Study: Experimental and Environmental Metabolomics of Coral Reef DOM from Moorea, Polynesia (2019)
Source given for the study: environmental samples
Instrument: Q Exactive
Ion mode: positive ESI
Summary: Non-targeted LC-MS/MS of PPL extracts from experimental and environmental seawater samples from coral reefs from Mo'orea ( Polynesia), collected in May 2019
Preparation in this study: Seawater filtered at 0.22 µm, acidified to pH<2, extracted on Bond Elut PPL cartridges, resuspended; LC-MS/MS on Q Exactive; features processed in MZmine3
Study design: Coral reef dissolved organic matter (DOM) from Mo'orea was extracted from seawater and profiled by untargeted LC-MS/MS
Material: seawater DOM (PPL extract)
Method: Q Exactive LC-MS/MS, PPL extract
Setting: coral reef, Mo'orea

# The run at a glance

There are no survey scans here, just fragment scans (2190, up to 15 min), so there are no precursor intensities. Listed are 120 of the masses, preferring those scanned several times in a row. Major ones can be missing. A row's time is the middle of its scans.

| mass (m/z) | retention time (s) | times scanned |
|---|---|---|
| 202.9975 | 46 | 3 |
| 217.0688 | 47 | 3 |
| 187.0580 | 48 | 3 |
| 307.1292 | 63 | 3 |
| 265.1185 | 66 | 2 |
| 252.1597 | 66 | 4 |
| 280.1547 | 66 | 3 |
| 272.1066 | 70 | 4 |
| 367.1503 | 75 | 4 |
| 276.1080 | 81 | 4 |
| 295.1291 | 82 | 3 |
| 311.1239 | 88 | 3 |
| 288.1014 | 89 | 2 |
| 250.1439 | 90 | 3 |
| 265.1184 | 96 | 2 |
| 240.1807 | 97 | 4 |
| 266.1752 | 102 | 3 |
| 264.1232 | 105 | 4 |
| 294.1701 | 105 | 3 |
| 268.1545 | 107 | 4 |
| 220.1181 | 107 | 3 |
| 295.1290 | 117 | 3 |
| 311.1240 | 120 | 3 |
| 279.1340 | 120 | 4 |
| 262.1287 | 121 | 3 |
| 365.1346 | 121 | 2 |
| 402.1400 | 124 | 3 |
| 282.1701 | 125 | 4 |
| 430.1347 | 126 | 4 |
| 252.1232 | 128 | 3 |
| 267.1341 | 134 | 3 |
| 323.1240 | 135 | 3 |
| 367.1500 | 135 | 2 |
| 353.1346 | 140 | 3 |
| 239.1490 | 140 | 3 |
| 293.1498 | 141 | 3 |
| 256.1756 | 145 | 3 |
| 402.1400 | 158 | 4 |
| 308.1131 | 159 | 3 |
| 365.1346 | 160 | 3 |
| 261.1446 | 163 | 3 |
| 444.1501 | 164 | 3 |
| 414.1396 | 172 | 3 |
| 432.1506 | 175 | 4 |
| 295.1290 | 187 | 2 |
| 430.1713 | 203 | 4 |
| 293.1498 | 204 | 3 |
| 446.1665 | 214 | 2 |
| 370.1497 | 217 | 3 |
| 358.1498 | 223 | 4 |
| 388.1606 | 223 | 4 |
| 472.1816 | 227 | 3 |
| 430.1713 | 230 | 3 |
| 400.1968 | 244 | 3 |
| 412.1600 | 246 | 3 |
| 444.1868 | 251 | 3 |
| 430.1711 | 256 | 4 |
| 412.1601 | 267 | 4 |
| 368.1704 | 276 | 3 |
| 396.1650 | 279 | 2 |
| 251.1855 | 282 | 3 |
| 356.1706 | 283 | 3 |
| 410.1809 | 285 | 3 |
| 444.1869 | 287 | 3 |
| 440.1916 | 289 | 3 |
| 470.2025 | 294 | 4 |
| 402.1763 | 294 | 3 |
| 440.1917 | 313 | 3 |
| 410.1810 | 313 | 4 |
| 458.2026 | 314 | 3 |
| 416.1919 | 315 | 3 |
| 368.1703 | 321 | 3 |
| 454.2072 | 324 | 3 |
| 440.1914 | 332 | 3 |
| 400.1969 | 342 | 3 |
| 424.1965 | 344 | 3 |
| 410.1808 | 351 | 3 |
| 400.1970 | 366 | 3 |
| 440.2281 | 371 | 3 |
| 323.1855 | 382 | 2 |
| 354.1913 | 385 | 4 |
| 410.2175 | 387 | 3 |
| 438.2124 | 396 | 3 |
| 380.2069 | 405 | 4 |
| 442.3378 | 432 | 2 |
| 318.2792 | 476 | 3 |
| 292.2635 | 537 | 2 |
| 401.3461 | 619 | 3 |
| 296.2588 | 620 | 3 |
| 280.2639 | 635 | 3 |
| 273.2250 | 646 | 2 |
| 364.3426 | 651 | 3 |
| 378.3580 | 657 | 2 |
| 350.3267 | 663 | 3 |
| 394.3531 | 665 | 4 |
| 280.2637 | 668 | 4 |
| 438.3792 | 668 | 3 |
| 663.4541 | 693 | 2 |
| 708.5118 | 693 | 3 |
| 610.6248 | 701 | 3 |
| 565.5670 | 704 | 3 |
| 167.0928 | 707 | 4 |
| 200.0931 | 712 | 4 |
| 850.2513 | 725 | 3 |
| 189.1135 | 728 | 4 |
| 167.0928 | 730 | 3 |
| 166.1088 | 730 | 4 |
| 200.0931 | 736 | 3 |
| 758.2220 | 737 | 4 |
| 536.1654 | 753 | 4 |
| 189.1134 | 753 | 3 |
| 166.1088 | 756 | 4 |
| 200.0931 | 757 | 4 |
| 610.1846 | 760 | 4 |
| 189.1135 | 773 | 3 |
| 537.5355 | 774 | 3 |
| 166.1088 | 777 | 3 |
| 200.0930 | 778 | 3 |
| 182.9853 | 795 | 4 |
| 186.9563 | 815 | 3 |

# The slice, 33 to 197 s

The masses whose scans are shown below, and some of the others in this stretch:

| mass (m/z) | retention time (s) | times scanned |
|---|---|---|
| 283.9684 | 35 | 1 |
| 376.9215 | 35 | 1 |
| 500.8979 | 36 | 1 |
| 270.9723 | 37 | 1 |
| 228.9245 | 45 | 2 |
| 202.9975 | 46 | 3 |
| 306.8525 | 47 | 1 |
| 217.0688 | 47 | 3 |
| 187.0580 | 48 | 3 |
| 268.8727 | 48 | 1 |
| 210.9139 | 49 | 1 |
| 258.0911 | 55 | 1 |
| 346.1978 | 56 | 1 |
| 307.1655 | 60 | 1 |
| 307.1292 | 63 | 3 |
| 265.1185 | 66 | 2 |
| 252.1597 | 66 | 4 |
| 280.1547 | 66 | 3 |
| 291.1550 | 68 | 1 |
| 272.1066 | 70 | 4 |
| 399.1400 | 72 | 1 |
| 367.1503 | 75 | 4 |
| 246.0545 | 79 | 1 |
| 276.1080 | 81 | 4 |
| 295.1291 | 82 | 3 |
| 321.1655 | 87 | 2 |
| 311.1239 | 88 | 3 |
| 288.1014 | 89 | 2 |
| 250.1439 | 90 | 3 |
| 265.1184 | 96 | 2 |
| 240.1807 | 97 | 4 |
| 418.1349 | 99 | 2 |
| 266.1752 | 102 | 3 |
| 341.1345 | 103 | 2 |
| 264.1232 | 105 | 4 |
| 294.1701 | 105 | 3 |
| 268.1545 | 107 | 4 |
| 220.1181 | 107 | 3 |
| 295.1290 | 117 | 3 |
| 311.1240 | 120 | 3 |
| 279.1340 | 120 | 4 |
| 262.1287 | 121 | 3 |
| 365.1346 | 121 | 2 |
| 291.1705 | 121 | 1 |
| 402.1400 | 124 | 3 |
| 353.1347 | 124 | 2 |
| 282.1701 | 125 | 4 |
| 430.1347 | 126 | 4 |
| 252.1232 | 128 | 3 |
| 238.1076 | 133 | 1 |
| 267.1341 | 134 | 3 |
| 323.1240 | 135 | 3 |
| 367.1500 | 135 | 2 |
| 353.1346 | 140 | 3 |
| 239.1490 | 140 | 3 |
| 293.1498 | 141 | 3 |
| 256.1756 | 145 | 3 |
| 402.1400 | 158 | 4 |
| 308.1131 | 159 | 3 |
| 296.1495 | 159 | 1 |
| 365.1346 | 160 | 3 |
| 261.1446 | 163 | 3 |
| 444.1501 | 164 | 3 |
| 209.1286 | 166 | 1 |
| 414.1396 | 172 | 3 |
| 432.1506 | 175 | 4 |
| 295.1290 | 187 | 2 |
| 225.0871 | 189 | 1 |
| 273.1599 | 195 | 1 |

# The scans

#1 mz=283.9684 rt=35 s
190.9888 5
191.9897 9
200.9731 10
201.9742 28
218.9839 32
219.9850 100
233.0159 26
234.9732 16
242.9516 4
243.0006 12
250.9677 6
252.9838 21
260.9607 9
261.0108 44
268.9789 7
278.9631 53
Reads as inorganic or metal-containing ion. Estimated probability 0.65.

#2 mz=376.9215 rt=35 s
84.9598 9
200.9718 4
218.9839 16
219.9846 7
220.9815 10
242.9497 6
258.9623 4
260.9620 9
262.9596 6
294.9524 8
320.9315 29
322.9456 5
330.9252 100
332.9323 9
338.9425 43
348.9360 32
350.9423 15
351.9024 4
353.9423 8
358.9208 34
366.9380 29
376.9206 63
Reads as inorganic or metal-containing ion. Estimated probability 0.65.

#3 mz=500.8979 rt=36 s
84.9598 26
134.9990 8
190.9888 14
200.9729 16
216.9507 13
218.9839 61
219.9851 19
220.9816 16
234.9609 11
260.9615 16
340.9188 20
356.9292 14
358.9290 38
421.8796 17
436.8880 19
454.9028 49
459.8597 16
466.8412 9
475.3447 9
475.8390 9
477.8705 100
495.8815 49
Reads as inorganic or metal-containing ion. Estimated probability 0.65.

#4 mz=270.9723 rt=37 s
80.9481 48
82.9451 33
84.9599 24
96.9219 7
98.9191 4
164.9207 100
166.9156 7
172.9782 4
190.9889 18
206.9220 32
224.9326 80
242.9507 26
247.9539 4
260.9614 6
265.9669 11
Reads as inorganic or metal-containing ion. Estimated probability 0.80.

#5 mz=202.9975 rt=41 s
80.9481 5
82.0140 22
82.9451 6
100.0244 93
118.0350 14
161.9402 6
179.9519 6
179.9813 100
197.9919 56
Likely magnesium adduct ion: MgC4H7N2O4S+. Estimated probability 0.50.

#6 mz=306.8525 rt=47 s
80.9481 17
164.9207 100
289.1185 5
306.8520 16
Reads as inorganic or metal-containing ion. Estimated probability 0.80.

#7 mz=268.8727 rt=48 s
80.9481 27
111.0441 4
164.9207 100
Reads as inorganic or metal-containing ion. Estimated probability 0.80.

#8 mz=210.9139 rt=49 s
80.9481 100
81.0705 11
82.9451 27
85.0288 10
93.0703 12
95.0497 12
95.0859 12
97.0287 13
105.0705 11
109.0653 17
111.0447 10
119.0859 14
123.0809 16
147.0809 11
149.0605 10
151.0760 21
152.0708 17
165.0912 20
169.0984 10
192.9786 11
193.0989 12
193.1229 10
Unassigned.

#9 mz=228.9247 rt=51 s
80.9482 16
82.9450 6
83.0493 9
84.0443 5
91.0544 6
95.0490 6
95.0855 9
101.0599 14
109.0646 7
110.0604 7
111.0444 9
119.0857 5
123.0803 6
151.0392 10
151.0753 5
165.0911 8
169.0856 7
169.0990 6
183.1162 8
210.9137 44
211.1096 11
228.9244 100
Reads as inorganic or metal-containing ion. A better scan would help confirm this. Estimated probability 0.77.

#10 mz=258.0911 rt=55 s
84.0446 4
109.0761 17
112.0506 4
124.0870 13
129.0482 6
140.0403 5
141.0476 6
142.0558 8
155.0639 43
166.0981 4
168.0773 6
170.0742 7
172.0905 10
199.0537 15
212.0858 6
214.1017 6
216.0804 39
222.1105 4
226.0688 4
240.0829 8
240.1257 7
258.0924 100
C10H16N3O3S+; most likely C10H15N3O3S as [M+H]+. No structure assigned. Estimated probability 0.98.
Peaks: m/z 84.0446 C4H6NO+; m/z 109.0761 C6H9N2+; m/z 112.0506 C4H6N3O+; m/z 124.0870 C6H10N3+; m/z 129.0482 C5H9N2S+; m/z 140.0403 C6H8N2S+•; m/z 141.0476 C6H9N2S+; m/z 155.0639 C7H11N2S+; m/z 166.0981 C8H12N3O+ (loss of C2H4O2S); m/z 168.0773 C7H10N3O2+ (loss of C3H6OS); m/z 170.0742 C7H12N3S+ (loss of C3H4O3); m/z 172.0905 C7H14N3S+ (loss of C3H2O3); m/z 199.0537 C8H11N2O2S+ (loss of C2H5NO); m/z 212.0858 C9H14N3OS+ (loss of CH2O2); m/z 214.1017 C9H16N3OS+ (loss of CO2); m/z 216.0804 C8H14N3O2S+ (loss of C2H2O); m/z 258.0924 C10H16N3O3S+ precursor

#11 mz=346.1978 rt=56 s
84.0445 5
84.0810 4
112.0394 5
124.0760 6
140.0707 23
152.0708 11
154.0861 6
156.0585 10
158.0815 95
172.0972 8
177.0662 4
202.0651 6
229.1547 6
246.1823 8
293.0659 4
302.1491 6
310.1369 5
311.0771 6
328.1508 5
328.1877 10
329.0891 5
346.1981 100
C15H28N3O6+; most likely C15H27N3O6 as [M+H]+. No structure assigned. Estimated probability 0.92. Likely class: Carboxylic acids and derivatives.
Peaks: m/z 84.0445 C4H6NO+; m/z 84.0810 C5H10N+; m/z 112.0394 C5H6NO2+; m/z 124.0760 C7H10NO+; m/z 140.0707 C7H10NO2+; m/z 152.0708 C8H10NO2+; m/z 154.0861 C8H12NO2+; m/z 158.0815 C7H12NO3+; m/z 172.0972 C8H14NO3+; m/z 177.0662 C9H9N2O2+; m/z 229.1547 C11H21N2O3+; m/z 246.1823 C11H24N3O3+; m/z 328.1877 C15H26N3O5+ (loss of H2O); m/z 346.1981 C15H28N3O6+ precursor
Candidates for C15H27N3O6 [M+H]+, with the chance of each: O=C(O)CCC(=O)NCCCCNCCCNC(=O)CCC(=O)O (in silico): 22%; none of these: 78%

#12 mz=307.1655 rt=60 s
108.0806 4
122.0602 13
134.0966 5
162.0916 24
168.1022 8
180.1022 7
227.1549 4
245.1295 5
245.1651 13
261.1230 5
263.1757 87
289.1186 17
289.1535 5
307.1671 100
Ion formula probably C16H23N2O4+. Another ion of the same compound would help confirm this. Estimated probability 0.70.
Peaks: m/z 108.0806 C7H10N+; m/z 122.0602 C7H8NO+; m/z 134.0966 C9H12N+; m/z 162.0916 C10H12NO+; m/z 168.1022 C9H14NO2+; m/z 180.1022 C10H14NO2+; m/z 227.1549 C15H19N2+ (loss of CH4O4); m/z 245.1295 C14H17N2O2+ (loss of C2H6O2); m/z 245.1651 C15H21N2O+ (loss of CH2O3); m/z 261.1230 C14H17N2O3+ (loss of C2H6O); m/z 263.1757 C15H23N2O2+ (loss of CO2); m/z 307.1671 C16H23N2O4+ precursor

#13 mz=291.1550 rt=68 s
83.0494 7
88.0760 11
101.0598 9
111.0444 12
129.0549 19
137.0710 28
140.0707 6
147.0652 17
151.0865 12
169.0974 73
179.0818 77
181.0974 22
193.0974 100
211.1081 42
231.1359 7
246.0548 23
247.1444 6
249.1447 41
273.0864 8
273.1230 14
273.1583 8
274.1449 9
C12H23N2O6+; most likely C12H22N2O6 as [M+H]+. No structure assigned. Estimated probability 0.93.
Peaks: m/z 83.0494 C5H7O+; m/z 88.0760 C4H10NO+; m/z 101.0598 C5H9O2+; m/z 111.0444 C6H7O2+; m/z 129.0549 C6H9O3+; m/z 137.0710 C7H9N2O+; m/z 140.0707 C7H10NO2+; m/z 147.0652 C6H11O4+; m/z 151.0865 C8H11N2O+; m/z 169.0974 C8H13N2O2+; m/z 179.0818 C9H11N2O2+; m/z 181.0974 C9H13N2O2+; m/z 193.0974 C10H13N2O2+; m/z 211.1081 C10H15N2O3+; m/z 249.1447 C10H21N2O5+ (loss of C2H2O)

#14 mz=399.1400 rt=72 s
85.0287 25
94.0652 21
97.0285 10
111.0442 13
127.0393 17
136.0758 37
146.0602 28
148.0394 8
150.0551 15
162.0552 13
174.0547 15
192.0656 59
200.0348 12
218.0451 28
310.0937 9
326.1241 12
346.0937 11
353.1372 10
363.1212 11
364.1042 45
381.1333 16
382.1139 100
C17H23N2O9+; most likely C17H22N2O9 as [M+H]+. No structure assigned. Estimated probability 0.97. Likely class: Organooxygen compounds.
Peaks: m/z 85.0287 C4H5O2+; m/z 94.0652 C6H8N+; m/z 97.0285 C5H5O2+; m/z 111.0442 C6H7O2+; m/z 127.0393 C6H7O3+; m/z 136.0758 C8H10NO+; m/z 146.0602 C9H8NO+; m/z 148.0394 C8H6NO2+; m/z 150.0551 C8H8NO2+; m/z 162.0552 C9H8NO2+; m/z 174.0547 C10H8NO2+; m/z 192.0656 C10H10NO3+; m/z 200.0348 C11H6NO3+; m/z 218.0451 C11H8NO4+; m/z 326.1241 C15H20NO7+ (loss of C2H3NO2); m/z 382.1139 C17H20NO9+ (loss of NH3)

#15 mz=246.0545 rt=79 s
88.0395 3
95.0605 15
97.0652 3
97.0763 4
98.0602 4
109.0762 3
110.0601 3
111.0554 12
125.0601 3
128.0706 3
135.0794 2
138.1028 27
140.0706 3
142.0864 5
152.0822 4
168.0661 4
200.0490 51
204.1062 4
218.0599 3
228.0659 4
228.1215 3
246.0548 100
Ion formula probably C8H12N3O4S+. Estimated probability 0.89.
Peaks: m/z 88.0395 C3H6NO2+; m/z 95.0605 C5H7N2+; m/z 97.0763 C5H9N2+; m/z 98.0602 C5H8NO+; m/z 109.0762 C6H9N2+; m/z 110.0601 C6H8NO+; m/z 111.0554 C5H7N2O+; m/z 125.0601 C7H9O2+; m/z 128.0706 C6H10NO2+; m/z 138.1028 C7H12N3+; m/z 140.0706 C7H10NO2+; m/z 142.0864 C7H12NO2+; m/z 152.0822 C7H10N3O+ (loss of CH2O3S); m/z 168.0661 C8H10NO3+ (loss of H2N2OS); m/z 200.0490 C7H10N3O2S+ (loss of CH2O2); m/z 218.0599 C7H12N3O3S+ (loss of CO); m/z 246.0548 C8H12N3O4S+ precursor

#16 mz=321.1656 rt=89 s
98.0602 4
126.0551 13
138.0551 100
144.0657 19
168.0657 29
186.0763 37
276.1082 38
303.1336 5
Ion formula C13H25N2O7+; adduct and structure open. Estimated probability 1.00.
Peaks: m/z 98.0602 C5H8NO+; m/z 126.0551 C6H8NO2+; m/z 138.0551 C7H8NO2+; m/z 144.0657 C6H10NO3+; m/z 168.0657 C8H10NO3+; m/z 186.0763 C8H12NO4+; m/z 276.1082 C11H18NO7+ (loss of C2H7N)

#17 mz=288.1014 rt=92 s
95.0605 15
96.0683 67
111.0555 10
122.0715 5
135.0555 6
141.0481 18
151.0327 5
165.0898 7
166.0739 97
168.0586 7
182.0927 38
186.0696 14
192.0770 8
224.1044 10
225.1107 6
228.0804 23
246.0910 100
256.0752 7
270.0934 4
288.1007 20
C11H18N3O4S+; most likely C11H17N3O4S as [M+H]+. No structure assigned. Estimated probability 0.88.
Peaks: m/z 95.0605 C5H7N2+; m/z 111.0555 C5H7N2O+; m/z 122.0715 C6H8N3+; m/z 135.0555 C7H7N2O+; m/z 141.0481 C6H9N2S+; m/z 151.0327 C7H7N2S+; m/z 166.0739 C8H10N2O2+•; m/z 168.0586 C7H10N3S+; m/z 182.0927 C8H12N3O2+; m/z 186.0696 C7H12N3OS+; m/z 192.0770 C9H10N3O2+; m/z 228.0804 C9H14N3O2S+ (loss of C2H4O2); m/z 246.0910 C9H16N3O3S+ (loss of C2H2O); m/z 256.0752 C10H14N3O3S+ (loss of CH4O); m/z 288.1007 C11H18N3O4S+ precursor

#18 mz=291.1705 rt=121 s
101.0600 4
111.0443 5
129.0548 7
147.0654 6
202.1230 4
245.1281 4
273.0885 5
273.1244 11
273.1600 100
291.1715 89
Ion formula C16H23N2O3+; adduct and structure open. Estimated probability 0.99.
Peaks: m/z 101.0600 C5H9O2+; m/z 111.0443 C6H7O2+; m/z 129.0548 C6H9O3+; m/z 202.1230 C13H16NO+ (loss of C3H7NO2); m/z 245.1281 C14H17N2O2+ (loss of C2H6O); m/z 273.1600 C16H21N2O2+ (loss of H2O); m/z 291.1715 C16H23N2O3+ precursor
Candidates for C16H22N2O3 [M+H]+, with the chance of each: Procaterol, CCC(NC(C)C)C(O)c1ccc(O)c2nc(O)ccc12: 23%; none of these: 77%

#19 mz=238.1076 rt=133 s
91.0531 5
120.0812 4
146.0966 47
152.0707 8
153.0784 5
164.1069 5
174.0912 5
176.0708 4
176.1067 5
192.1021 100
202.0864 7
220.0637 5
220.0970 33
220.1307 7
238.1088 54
C12H16NO4+; most likely C12H15NO4 as [M+H]+. No structure assigned. Estimated probability 0.97.
Peaks: m/z 120.0812 C8H10N+; m/z 146.0966 C10H12N+ (loss of C2H4O4); m/z 152.0707 C8H10NO2+ (loss of C4H6O2); m/z 164.1069 C10H14NO+ (loss of C2H2O3); m/z 174.0912 C11H12NO+ (loss of CH2O2 + H2O); m/z 176.0708 C10H10NO2+ (loss of C2H6O2); m/z 176.1067 C11H14NO+ (loss of CH2O3); m/z 192.1021 C11H14NO2+ (loss of CH2O2); m/z 202.0864 C12H12NO2+ (loss of 2 H2O); m/z 220.0970 C12H14NO3+ (loss of H2O); m/z 238.1088 C12H16NO4+ precursor

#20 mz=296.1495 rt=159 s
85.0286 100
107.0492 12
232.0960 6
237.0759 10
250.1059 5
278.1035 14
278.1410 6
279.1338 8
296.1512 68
Ion formula C15H22NO5+; adduct and structure open. Estimated probability 1.00.
Peaks: m/z 85.0286 C4H5O2+; m/z 107.0492 C7H7O+; m/z 237.0759 C12H13O5+ (loss of C3H9N); m/z 296.1512 C15H22NO5+ precursor

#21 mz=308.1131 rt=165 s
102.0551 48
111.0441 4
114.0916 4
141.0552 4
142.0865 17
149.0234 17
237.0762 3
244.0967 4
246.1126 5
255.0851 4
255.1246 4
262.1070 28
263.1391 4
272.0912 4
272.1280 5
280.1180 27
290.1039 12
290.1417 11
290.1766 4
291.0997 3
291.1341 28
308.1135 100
Ion formula C15H18NO6+; adduct and structure open. Estimated probability 0.99.
Peaks: m/z 102.0551 C4H8NO2+; m/z 111.0441 C6H7O2+; m/z 114.0916 C6H12NO+; m/z 141.0552 C7H9O3+; m/z 142.0865 C7H12NO2+; m/z 149.0234 C8H5O3+; m/z 237.0762 C12H13O5+ (loss of C3H5NO); m/z 244.0967 C14H14NO3+ (loss of CH2O2 + H2O); m/z 246.1126 C14H16NO3+ (loss of CH2O3); m/z 262.1070 C14H16NO4+ (loss of CH2O2); m/z 272.0912 C15H14NO4+ (loss of 2 H2O); m/z 280.1180 C14H18NO5+ (loss of CO); m/z 308.1135 C15H18NO6+ precursor

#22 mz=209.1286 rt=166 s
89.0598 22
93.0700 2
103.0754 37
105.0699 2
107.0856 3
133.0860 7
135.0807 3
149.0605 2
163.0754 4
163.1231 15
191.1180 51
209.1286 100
Ion formula C11H17N2O2+; adduct and structure open. Estimated probability 0.99.
Peaks: m/z 93.0700 C7H9+; m/z 103.0754 C5H11O2+; m/z 105.0699 C8H9+; m/z 107.0856 C8H11+; m/z 135.0807 C9H11O+ (loss of C2H6N2O); m/z 149.0605 C9H9O2+ (loss of C2H8N2); m/z 163.0754 C10H11O2+ (loss of CH6N2); m/z 163.1231 C10H15N2+ (loss of CH2O2); m/z 191.1180 C11H15N2O+ (loss of H2O); m/z 209.1286 C11H17N2O2+ precursor

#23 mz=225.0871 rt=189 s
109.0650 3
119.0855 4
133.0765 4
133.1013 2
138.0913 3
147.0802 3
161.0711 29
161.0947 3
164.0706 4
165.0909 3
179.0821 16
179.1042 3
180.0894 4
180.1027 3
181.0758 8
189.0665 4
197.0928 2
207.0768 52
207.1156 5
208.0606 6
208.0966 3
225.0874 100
C10H13N2O4+; most likely C10H12N2O4 as [M+H]+. No structure assigned. Estimated probability 0.92.
Peaks: m/z 109.0650 C7H9O+; m/z 119.0855 C9H11+; m/z 133.0765 C8H9N2+ (loss of C2H4O4); m/z 138.0913 C8H12NO+ (loss of C2HNO3); m/z 161.0711 C9H9N2O+ (loss of CH2O2 + H2O); m/z 164.0706 C9H10NO2+ (loss of CH3NO2); m/z 179.0821 C9H11N2O2+ (loss of CH2O2); m/z 189.0665 C10H9N2O2+ (loss of 2 H2O); m/z 197.0928 C9H13N2O3+ (loss of CO); m/z 207.0768 C10H11N2O3+ (loss of H2O); m/z 208.0606 C10H10NO4+ (loss of NH3); m/z 225.0874 C10H13N2O4+ precursor

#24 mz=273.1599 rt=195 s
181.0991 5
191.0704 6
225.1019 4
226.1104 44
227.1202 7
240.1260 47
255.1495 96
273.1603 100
C16H21N2O2+; most likely C16H20N2O2 as [M+H]+. No structure assigned. Estimated probability 0.93.
Peaks: m/z 225.1019 C14H13N2O+; m/z 226.1104 C14H14N2O+•; m/z 240.1260 C15H16N2O+•; m/z 255.1495 C16H19N2O+ (loss of H2O); m/z 273.1603 C16H21N2O2+ precursor

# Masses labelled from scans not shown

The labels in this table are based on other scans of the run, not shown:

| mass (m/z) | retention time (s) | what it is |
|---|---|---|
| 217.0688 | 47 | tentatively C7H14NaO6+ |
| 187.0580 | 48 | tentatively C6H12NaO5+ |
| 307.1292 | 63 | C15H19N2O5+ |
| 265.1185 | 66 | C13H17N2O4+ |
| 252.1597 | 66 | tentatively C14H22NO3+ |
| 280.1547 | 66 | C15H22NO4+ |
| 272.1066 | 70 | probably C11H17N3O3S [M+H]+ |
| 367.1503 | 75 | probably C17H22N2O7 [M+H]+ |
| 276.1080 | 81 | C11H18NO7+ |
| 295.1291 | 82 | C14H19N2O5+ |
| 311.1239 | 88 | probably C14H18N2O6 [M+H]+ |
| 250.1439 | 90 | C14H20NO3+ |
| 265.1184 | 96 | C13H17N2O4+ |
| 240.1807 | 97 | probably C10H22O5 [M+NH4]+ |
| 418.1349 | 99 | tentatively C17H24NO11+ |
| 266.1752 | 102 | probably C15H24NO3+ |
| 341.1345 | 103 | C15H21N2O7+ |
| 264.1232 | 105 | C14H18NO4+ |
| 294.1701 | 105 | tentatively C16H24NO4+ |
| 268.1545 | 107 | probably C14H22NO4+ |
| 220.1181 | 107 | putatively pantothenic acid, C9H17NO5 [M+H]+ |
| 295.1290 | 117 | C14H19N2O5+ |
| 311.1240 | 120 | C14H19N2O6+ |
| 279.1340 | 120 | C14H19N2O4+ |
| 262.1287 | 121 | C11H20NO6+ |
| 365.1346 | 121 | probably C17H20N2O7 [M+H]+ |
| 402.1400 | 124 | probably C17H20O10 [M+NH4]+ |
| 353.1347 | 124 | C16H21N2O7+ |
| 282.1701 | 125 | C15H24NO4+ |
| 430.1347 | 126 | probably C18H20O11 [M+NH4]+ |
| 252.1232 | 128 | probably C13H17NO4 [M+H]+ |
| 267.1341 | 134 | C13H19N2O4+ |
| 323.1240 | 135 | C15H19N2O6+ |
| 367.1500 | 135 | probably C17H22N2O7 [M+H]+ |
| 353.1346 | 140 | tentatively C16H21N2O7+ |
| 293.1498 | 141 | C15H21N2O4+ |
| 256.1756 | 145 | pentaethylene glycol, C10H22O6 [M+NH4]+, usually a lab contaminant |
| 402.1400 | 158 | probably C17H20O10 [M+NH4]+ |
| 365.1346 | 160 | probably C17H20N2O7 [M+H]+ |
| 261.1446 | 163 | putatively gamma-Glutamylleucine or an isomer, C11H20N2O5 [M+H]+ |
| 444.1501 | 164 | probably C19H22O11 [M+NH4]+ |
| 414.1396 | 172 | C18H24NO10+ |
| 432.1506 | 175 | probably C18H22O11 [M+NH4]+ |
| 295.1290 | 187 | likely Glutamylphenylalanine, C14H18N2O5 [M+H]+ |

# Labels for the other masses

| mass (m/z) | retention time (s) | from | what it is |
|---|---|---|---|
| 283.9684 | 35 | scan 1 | probably an inorganic or metal-containing ion |
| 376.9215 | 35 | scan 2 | probably an inorganic or metal-containing ion |
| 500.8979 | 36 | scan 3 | probably an inorganic or metal-containing ion |
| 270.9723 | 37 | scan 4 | probably an inorganic or metal-containing ion |
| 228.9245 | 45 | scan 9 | probably an inorganic or metal-containing ion |
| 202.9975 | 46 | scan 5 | probably a magnesium adduct ion |
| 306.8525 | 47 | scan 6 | probably an inorganic or metal-containing ion |
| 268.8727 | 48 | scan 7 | probably an inorganic or metal-containing ion |
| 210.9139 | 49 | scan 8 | not assigned |
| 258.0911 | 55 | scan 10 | probably C10H15N3O3S [M+H]+ |
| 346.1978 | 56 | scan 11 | probably C15H27N3O6 [M+H]+ |
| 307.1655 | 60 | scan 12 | tentatively C16H23N2O4+ |
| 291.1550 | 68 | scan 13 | probably C12H22N2O6 [M+H]+ |
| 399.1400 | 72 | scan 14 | probably C17H22N2O9 [M+H]+ |
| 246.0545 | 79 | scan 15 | tentatively C8H12N3O4S+ |
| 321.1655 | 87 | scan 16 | C13H25N2O7+ |
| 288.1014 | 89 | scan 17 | probably C11H17N3O4S [M+H]+ |
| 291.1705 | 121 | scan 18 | C16H23N2O3+ |
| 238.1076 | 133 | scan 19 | probably C12H15NO4 [M+H]+ |
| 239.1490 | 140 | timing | probably [M+H]+ of the molecule that gives 256.1756 (pentaethylene glycol), usually a lab contaminant |
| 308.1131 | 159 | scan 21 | C15H18NO6+ |
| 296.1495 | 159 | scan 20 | C15H22NO5+ |
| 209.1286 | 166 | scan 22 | C11H17N2O2+ |
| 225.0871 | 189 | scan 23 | probably C10H12N2O4 [M+H]+ |
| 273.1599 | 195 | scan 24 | probably C16H20N2O2 [M+H]+ |

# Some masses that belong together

- At 145 s, 2 masses probably come from one molecule, pentaethylene glycol (C10H22O6), usually a lab contaminant: 256.1756 [M+NH4]+ and 239.1490 [M+H]+.